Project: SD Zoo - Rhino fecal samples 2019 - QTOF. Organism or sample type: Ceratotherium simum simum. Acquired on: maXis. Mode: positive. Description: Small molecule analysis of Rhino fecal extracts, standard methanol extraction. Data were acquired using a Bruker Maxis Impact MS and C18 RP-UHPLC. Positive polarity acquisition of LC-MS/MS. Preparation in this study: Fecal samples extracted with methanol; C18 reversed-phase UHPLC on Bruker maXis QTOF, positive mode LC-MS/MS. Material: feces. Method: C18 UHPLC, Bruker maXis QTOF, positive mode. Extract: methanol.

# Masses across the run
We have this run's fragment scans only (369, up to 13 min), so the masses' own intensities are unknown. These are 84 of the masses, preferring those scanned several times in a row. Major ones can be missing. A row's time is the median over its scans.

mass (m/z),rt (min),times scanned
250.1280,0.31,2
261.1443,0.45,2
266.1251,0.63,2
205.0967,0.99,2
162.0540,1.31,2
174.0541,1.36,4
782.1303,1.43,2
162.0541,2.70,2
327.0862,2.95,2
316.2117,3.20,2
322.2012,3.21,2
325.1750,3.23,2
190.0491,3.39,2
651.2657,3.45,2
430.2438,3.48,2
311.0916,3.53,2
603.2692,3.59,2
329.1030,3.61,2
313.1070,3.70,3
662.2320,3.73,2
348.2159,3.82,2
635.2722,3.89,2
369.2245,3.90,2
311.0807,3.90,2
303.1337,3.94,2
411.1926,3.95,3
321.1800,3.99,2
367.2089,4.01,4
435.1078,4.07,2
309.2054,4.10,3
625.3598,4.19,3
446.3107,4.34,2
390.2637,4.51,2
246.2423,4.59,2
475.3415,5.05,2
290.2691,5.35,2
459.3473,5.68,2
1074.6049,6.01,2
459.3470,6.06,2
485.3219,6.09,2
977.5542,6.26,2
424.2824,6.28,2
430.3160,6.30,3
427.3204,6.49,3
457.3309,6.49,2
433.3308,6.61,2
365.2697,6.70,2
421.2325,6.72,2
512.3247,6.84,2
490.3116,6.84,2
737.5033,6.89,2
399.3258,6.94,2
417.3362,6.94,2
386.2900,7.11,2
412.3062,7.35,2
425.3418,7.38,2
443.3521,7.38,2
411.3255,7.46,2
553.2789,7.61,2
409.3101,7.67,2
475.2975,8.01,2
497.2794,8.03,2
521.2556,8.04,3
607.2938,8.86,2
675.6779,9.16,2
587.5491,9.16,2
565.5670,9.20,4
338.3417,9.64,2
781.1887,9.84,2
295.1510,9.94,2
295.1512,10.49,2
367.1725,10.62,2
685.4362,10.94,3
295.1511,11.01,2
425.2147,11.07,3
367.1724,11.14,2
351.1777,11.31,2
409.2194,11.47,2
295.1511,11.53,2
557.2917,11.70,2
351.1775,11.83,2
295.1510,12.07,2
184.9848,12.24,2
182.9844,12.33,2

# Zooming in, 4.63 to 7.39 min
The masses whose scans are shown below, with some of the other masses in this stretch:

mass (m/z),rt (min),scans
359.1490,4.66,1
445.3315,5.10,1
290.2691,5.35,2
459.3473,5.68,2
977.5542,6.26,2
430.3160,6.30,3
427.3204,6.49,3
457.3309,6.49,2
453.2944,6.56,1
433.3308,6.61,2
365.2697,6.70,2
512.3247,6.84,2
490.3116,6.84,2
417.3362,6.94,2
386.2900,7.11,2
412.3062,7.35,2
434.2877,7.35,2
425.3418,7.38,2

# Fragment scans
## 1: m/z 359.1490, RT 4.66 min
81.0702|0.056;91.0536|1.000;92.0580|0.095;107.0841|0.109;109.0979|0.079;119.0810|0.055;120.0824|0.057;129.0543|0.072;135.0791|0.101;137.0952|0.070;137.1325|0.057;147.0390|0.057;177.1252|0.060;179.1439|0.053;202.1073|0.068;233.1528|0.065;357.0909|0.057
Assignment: Ion formula probably C20H23O6+. (p = 0.74).
Fragment ions: 177.1252 C12H17O+; 137.1325 C10H17+; 137.0952 C9H13O+; 135.0791 C9H11O+; 129.0543 C6H9O3+; 107.0841 C8H11+; 91.0536 C7H7+; 81.0702 C6H9+

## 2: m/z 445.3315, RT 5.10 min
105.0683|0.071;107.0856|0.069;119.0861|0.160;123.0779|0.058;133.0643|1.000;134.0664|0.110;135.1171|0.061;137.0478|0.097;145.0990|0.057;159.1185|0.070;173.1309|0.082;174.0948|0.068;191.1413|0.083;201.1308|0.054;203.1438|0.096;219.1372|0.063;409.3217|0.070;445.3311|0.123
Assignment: Fragments with one fitting formula: 135.1171 C10H15+, 107.0856 C8H11+. No confident formula. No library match.

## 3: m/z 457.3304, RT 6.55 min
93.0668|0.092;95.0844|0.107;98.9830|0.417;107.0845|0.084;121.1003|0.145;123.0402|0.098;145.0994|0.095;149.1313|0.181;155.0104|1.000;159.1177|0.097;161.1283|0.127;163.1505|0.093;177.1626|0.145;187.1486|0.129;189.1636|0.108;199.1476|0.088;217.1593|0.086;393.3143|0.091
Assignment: Ion formula probably C29H45O4+. Some main peaks are unassigned, so the spectrum may be mixed.

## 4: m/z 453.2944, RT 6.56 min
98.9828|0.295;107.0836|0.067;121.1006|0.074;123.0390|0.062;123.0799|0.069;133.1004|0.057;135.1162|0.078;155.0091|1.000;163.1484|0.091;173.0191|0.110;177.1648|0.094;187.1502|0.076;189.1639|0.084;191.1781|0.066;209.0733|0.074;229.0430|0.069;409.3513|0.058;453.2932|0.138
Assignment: A weak lead: LPA 19:0, C22H45O7P, [M+H]+. (p = 0.64).
Fragment ions: 453.2932 C22H46O7P+ (precursor); 191.1781 C14H23+; 189.1639 C14H21+; 173.0191 C3H10O6P+; 155.0091 C3H8O5P+; 135.1162 C10H15+; 133.1004 C10H13+; 123.0799 C8H11O+; 121.1006 C9H13+; 98.9828 H4O4P+

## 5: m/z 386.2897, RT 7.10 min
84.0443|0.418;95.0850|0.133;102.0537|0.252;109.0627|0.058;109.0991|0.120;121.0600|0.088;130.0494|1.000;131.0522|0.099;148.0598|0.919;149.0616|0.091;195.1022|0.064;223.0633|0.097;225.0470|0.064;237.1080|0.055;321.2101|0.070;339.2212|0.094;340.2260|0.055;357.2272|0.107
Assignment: Fragments with one fitting formula: 130.0494 C5H8NO3+, 102.0537 C4H8NO2+, 95.0850 C7H11+, 84.0443 C4H6NO+. Often a marker: 84.0443 (glutamate or glutamine fragment); isomers are possible. No confident formula. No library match.

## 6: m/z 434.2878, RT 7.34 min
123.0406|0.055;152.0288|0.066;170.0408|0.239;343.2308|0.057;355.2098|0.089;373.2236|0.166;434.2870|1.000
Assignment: Ion formula probably C23H41NNaO5+. This scan alone may not settle the call. (p = 0.77).
Fragment ions: 434.2870 C23H41NNaO5+ (precursor); 170.0408 C5H9NNaO4+; 123.0406 C5H8NaO2+

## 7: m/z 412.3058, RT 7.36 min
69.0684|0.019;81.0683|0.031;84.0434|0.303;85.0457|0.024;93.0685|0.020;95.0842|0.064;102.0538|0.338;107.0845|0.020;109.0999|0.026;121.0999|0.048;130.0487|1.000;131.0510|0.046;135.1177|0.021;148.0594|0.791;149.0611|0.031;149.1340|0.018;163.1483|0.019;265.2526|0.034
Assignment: A weak lead: FA 18:1 amide of glutamic acid, C23H41NO5, [M+H]+. (p = 0.52).
Fragment ions: 148.0594 C5H10NO4+; 130.0487 C5H8NO3+; 121.0999 C9H13+; 102.0538 C4H8NO2+; 95.0842 C7H11+; 84.0434 C4H6NO+

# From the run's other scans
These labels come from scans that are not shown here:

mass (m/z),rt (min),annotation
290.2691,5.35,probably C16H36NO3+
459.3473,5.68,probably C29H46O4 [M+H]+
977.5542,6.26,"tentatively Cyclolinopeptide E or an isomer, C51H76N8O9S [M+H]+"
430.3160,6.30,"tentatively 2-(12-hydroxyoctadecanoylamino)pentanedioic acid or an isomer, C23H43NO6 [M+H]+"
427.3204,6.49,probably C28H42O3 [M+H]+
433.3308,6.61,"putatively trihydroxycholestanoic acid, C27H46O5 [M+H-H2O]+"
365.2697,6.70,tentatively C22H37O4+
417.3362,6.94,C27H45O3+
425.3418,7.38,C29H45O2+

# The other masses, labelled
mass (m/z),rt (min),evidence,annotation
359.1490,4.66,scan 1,tentatively C20H23O6+
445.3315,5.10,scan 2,unlabelled
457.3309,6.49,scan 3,tentatively C29H45O4+ (the spectrum may be mixed)
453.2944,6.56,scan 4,"tentatively LPA 19:0, C22H45O7P [M+H]+"
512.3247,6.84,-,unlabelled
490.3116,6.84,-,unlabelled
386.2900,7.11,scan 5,unlabelled
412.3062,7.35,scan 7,"tentatively FA 18:1 amide of glutamic acid, C23H41NO5 [M+H]+"
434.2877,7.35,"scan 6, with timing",probably [M+Na]+ of the molecule that gives 412.3062 (tentatively FA 18:1 amide of glutamic acid)

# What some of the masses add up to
- At 7.35 min, 2 masses probably come from one molecule, tentatively FA 18:1 amide of glutamic acid (C23H41NO5): 412.3062 [M+H]+ and 434.2877 [M+Na]+.